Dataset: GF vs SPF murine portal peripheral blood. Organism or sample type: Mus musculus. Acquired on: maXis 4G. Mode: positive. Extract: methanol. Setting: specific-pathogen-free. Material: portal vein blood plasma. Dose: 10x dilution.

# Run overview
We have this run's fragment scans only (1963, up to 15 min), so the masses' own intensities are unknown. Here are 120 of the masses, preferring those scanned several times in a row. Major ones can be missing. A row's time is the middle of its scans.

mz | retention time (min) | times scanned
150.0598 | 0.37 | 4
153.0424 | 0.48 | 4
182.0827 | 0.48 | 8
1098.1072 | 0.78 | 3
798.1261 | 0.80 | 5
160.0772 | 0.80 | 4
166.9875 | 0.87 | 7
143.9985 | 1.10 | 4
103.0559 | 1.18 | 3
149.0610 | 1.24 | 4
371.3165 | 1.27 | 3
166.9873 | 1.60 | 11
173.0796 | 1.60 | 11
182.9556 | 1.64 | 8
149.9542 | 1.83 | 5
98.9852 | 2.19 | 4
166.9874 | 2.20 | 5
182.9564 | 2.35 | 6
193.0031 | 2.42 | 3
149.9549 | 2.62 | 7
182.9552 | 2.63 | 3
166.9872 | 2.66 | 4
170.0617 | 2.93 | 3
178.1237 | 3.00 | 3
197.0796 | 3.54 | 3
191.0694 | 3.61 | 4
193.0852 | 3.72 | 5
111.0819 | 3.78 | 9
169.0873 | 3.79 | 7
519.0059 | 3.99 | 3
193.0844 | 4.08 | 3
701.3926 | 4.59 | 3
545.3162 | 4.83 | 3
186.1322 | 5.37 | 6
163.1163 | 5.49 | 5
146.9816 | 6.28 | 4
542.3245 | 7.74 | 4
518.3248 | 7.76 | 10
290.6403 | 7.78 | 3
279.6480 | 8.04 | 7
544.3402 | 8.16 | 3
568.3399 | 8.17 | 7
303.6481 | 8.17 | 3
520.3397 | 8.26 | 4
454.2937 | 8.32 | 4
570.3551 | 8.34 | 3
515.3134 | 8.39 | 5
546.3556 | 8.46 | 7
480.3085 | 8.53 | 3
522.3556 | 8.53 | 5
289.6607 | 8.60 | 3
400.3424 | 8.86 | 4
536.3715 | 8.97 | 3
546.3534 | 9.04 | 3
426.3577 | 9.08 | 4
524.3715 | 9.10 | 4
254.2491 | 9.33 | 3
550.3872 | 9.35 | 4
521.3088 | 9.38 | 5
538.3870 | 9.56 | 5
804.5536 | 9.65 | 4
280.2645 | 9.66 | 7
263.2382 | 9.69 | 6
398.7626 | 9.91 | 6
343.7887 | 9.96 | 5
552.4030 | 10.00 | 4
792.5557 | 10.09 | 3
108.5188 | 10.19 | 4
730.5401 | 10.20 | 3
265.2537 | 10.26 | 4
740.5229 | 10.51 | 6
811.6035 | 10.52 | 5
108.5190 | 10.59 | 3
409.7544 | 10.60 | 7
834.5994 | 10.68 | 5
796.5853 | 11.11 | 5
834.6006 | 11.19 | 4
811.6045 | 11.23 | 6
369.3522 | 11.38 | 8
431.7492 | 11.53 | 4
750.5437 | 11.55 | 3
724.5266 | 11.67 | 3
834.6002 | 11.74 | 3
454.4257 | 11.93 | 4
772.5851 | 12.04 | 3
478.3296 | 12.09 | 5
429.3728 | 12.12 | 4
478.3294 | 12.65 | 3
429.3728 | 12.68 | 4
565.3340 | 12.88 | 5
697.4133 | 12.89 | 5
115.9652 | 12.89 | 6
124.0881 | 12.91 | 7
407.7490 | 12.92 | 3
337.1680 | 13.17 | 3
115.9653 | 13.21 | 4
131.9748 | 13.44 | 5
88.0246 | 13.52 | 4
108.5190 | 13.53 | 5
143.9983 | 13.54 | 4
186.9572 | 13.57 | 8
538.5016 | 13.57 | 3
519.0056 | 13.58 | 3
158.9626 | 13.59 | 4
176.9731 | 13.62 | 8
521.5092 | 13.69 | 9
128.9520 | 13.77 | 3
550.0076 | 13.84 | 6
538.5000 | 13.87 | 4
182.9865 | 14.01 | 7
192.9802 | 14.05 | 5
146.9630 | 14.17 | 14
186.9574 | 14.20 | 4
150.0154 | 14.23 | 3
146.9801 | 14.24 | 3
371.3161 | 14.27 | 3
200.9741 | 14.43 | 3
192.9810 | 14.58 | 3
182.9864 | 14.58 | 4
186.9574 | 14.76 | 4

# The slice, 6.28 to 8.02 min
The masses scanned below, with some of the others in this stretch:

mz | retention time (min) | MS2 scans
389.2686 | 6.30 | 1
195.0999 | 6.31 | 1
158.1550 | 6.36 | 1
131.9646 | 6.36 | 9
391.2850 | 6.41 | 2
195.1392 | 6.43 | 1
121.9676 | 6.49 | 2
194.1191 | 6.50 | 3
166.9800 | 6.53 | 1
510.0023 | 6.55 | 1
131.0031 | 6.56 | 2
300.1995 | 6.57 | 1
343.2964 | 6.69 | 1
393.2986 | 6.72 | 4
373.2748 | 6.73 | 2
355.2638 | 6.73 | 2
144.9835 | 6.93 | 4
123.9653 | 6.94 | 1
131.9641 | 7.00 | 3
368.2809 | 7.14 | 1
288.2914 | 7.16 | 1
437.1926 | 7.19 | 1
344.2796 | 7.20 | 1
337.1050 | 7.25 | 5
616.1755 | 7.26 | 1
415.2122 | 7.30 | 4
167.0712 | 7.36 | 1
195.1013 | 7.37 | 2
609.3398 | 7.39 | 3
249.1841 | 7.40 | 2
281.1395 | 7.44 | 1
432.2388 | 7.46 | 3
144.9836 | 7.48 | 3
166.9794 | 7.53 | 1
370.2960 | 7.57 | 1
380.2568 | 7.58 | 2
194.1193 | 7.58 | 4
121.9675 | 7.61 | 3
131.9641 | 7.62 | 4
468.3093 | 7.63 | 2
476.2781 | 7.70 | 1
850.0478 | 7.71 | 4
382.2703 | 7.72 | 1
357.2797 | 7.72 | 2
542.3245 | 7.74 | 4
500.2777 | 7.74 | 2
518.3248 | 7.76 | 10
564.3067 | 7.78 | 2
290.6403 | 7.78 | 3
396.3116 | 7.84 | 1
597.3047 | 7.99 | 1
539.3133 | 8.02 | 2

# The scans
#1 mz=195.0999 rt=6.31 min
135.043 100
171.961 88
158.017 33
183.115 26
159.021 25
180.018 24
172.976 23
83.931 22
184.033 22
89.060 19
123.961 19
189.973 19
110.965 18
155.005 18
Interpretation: No formula scored well. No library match.

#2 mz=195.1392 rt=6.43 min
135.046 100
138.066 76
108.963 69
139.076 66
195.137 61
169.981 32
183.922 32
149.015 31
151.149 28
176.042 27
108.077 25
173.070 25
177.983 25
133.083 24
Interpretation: Best ion formula, uncertain: C12H19O2+. Possibly formed in the source. Some main peaks are unassigned, so the spectrum may be mixed.

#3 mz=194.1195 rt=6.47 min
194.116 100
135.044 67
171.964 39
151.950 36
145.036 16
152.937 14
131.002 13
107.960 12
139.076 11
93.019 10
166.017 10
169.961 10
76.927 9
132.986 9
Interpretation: Reads as inorganic or metal-containing ion. A better scan would help confirm this.

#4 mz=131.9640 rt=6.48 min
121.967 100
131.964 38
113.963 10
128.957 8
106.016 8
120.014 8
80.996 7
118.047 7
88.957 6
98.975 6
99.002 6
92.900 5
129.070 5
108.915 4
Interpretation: Reads as inorganic or metal-containing ion.

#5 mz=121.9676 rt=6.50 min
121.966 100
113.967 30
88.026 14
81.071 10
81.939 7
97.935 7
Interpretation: Reads as inorganic or metal-containing ion.

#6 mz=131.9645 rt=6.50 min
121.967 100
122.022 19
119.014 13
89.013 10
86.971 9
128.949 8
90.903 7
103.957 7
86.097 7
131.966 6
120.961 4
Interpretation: Reads as inorganic or metal-containing ion.

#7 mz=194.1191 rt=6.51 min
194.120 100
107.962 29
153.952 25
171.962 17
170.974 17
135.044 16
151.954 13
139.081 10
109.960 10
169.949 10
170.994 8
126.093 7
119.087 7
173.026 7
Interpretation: Reads as inorganic or metal-containing ion. A better scan would help confirm this.

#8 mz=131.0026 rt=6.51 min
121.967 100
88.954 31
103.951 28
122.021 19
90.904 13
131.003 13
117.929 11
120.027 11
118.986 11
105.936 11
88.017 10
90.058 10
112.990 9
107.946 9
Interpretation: Reads as inorganic or metal-containing ion.

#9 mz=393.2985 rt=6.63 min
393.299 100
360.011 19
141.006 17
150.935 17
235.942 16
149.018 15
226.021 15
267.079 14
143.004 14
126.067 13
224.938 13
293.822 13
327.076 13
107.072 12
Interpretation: Best ion formula, uncertain: C22H42NaO4+. This ion alone may not settle the call. Some main peaks are unassigned, so the spectrum may be mixed.

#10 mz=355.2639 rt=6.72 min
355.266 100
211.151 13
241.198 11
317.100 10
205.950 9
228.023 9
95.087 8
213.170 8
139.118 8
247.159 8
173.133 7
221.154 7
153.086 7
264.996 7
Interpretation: Best ion formula, uncertain: C24H35O2+.

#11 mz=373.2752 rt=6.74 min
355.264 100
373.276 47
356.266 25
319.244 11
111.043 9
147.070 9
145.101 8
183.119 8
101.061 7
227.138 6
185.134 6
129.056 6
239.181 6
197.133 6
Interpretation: Best ion formula, uncertain: C24H37O3+.

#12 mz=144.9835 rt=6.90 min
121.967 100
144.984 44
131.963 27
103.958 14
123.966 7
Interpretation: Likely chromium adduct ion: CrC2H7NO3+. A better scan would help confirm this.

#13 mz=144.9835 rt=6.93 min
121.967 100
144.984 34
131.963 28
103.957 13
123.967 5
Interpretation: Likely chromium adduct ion: CrC2H7NO3+. A better scan would help confirm this.

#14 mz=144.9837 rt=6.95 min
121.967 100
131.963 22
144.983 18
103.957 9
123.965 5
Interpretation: Likely chromium adduct ion: CrC2H7NO3+. A better scan would help confirm this.

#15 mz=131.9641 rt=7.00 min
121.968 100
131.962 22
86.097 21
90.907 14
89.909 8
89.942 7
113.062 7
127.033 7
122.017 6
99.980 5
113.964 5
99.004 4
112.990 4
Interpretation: Reads as inorganic or metal-containing ion.

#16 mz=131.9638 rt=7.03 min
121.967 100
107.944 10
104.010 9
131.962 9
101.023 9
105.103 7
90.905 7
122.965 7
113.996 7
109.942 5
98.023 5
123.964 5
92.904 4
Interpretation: Reads as inorganic or metal-containing ion. A better scan would help confirm this.

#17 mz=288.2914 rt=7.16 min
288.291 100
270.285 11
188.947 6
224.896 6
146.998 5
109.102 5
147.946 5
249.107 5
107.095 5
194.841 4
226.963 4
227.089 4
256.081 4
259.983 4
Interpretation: Best ion formula, uncertain: C17H38NO2+. A better scan would help confirm this.

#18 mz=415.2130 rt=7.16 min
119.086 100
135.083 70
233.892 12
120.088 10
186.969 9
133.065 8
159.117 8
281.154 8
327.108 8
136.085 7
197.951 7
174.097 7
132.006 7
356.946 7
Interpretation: Best ion formula, uncertain: C24H31O6+.
Peak assignments:
m/z 119.086 C9H11+
m/z 133.065 C9H9O+
m/z 159.117 C12H15+

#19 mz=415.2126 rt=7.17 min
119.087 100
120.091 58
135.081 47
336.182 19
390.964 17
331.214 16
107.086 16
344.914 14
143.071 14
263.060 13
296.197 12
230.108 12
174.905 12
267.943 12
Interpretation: Composition C24H31O6+; not identified further. A better scan would help confirm this.

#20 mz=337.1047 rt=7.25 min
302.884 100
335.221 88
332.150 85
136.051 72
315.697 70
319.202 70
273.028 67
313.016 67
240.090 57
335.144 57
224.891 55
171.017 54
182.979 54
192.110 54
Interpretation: No formula scored well. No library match.

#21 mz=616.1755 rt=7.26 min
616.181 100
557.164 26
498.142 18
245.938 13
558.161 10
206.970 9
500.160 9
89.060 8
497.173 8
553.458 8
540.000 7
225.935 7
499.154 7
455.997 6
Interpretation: No formula scored well. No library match.

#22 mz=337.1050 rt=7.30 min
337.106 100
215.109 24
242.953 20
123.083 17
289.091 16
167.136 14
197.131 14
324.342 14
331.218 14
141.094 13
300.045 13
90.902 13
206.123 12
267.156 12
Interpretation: Best ion formula, uncertain: C18H18NaO5+. Some main peaks are unassigned, so the spectrum may be mixed.

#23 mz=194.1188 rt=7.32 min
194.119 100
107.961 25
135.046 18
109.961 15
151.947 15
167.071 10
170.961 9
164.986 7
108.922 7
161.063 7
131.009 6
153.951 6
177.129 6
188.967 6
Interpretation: Best ion formula, uncertain: C11H16NO2+. A better scan would help confirm this.

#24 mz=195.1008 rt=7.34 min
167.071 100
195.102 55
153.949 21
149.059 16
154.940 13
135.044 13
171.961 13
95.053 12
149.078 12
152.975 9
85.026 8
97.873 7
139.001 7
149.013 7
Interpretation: Composition C11H15O3+; not identified further. A better scan would help confirm this.
Peak assignments:
m/z 135.044 C8H7O2+ (loss of C3H8O)
m/z 167.071 C9H11O3+ (loss of C2H4)
m/z 195.102 C11H15O3+ precursor
Possible structures for C11H14O3 [M+H]+ (probability):
Butyl paraben, CCCCOC(=O)c1ccc(O)cc1 (0.09)
ethyl 3-ethoxybenzoate, CCOC(=O)c1cccc(OCC)c1 (0.05)
Ethyl 4-ethoxybenzoate, CCOC(=O)c1ccc(OCC)cc1 (0.04)
none of these (0.82)

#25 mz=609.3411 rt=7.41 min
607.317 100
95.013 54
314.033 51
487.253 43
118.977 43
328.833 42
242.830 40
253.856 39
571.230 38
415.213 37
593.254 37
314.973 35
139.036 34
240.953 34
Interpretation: Best ion formula, uncertain: C34H50NaO8+. This ion alone may not settle the call. Some main peaks are unassigned, so the spectrum may be mixed.

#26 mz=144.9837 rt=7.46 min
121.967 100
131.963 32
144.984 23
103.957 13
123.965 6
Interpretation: Best ion formula, uncertain: C5H2N2NaS+. This spectrum alone may not be enough to confirm it. Some main peaks are unassigned, so the spectrum may be mixed.

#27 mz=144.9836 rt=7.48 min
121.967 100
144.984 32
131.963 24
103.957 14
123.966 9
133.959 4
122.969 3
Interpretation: Best ion formula, uncertain: C5H2N2NaS+. This spectrum alone may not be enough to confirm it. Some main peaks are unassigned, so the spectrum may be mixed.

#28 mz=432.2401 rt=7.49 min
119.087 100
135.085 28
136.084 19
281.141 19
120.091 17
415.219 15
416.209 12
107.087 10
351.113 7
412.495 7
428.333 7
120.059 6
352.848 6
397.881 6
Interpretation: Best ion formula, uncertain: C25H30N5O2+.
Peak assignments:
m/z 107.087 C8H11+
m/z 119.087 C9H11+
m/z 281.141 C16H17N4O+
m/z 416.209 C24H26N5O2+ (loss of CH4)

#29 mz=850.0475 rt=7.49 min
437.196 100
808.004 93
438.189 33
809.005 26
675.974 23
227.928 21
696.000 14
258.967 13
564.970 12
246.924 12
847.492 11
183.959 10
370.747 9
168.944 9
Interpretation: Losses from the precursor: C3H6 to 808.004. No formula scored well. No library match.

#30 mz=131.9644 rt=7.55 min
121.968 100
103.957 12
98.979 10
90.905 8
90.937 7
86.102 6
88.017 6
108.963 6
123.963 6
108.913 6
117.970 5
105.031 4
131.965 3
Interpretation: Reads as inorganic or metal-containing ion.

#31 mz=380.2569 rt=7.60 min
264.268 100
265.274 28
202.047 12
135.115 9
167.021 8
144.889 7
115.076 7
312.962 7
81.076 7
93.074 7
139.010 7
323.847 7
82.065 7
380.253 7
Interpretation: Composition C18H39NO5P+; not identified further.

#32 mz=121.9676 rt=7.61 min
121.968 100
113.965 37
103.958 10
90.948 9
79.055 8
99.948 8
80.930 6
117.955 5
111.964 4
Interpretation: Reads as inorganic or metal-containing ion.

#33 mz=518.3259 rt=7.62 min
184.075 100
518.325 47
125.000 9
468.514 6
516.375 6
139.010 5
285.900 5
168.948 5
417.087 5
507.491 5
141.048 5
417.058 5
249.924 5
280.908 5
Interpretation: Tentatively the lipid LPC 18:3 (C26H48NO7P, [M+H]+).
Peak assignments:
m/z 184.075 C5H15NO4P+
m/z 518.325 C26H49NO7P+ precursor

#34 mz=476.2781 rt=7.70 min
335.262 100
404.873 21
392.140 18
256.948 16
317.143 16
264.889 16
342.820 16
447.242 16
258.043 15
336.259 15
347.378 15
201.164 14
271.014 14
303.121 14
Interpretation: Level 3: LPE 18:3 | C23H42NO7P | [M+H]+.
Peak assignments:
m/z 317.143 C14H24NO5P+•
m/z 335.262 C21H35O3+
m/z 447.242 C21H38NO7P+•

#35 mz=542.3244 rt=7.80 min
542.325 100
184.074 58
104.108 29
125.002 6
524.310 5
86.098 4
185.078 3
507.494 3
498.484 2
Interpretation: lysophosphatidylcholine; LPC 20:5; C28H48NO7P; [M+H]+.
Peak assignments:
m/z 104.108 C5H14NO+
m/z 125.002 C2H6O4P+
m/z 184.074 C5H15NO4P+
m/z 542.325 C28H49NO7P+ precursor

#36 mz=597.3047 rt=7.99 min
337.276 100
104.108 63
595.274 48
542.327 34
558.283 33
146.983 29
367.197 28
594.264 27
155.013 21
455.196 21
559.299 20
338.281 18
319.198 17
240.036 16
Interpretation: Composition C27H50O12P+; not identified further. A better scan would help confirm this.

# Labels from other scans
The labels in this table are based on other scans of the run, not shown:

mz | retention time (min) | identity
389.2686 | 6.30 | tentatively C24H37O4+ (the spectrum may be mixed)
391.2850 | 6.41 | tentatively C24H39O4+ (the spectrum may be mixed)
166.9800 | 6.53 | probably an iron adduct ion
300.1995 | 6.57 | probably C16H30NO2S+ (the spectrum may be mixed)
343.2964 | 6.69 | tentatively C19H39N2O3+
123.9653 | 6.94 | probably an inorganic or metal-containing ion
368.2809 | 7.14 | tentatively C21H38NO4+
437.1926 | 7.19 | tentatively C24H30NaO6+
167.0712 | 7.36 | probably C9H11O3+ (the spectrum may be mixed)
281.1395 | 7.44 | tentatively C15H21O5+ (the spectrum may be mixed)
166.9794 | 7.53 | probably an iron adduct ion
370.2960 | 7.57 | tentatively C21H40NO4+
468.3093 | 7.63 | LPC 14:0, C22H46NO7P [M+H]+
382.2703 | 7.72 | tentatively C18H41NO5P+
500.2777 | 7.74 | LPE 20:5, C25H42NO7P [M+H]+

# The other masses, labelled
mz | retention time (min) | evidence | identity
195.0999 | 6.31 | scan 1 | unassigned
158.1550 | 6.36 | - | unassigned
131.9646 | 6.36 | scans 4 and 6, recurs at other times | probably an inorganic or metal-containing ion (perhaps background, or a peak's tail)
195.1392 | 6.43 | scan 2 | tentatively C12H19O2+ (the spectrum may be mixed)
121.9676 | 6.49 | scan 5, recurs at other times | probably an inorganic or metal-containing ion (perhaps background, or a peak's tail)
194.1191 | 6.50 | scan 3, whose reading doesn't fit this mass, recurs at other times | unassigned (perhaps background, or a peak's tail)
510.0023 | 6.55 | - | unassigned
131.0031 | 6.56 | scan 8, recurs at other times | probably an inorganic or metal-containing ion (perhaps background, or a peak's tail)
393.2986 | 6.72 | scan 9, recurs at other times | tentatively C22H42NaO4+ (the spectrum may be mixed) (perhaps background, or a peak's tail)
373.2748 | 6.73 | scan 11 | tentatively C24H37O3+
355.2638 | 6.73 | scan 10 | tentatively C24H35O2+
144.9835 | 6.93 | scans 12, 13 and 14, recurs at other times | probably a chromium adduct ion (perhaps background, or a peak's tail)
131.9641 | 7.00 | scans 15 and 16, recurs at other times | probably an inorganic or metal-containing ion (perhaps background, or a peak's tail)
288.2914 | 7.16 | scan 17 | tentatively C17H38NO2+
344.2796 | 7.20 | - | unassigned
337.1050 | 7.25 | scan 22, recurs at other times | tentatively C18H18NaO5+ (the spectrum may be mixed) (perhaps background, or a peak's tail)
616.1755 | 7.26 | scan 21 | unassigned
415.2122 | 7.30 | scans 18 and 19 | tentatively C24H31O6+
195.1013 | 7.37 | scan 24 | probably C11H15O3+
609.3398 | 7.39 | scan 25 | tentatively C34H50NaO8+ (the spectrum may be mixed)
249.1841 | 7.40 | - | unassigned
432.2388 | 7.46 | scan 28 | tentatively C25H30N5O2+
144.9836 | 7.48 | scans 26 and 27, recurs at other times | tentatively C5H2N2NaS+ (the spectrum may be mixed) (perhaps background, or a peak's tail)
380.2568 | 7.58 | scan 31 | probably C18H39NO5P+
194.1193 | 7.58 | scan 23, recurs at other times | tentatively C11H16NO2+ (perhaps background, or a peak's tail)
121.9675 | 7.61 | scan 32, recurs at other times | probably an inorganic or metal-containing ion (perhaps background, or a peak's tail)
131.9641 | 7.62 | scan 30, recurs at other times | probably an inorganic or metal-containing ion (perhaps background, or a peak's tail)
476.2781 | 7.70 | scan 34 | LPE 18:3, C23H42NO7P [M+H]+
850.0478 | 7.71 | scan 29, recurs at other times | unassigned (perhaps background, or a peak's tail)
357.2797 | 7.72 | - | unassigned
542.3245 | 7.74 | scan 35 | LPC 20:5, C28H48NO7P [M+H]+
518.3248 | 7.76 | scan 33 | tentatively LPC 18:3, C26H48NO7P [M+H]+
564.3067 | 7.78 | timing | probably [M+Na]+ of the molecule that gives 542.3245 (LPC 20:5)
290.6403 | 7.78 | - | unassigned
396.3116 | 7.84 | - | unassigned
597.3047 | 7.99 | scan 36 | probably C27H50O12P+
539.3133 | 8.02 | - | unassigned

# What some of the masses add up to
- At 7.74 min, 2 masses probably come from one molecule, LPC 20:5 (C28H48NO7P): 542.3245 [M+H]+ and 564.3067 [M+Na]+.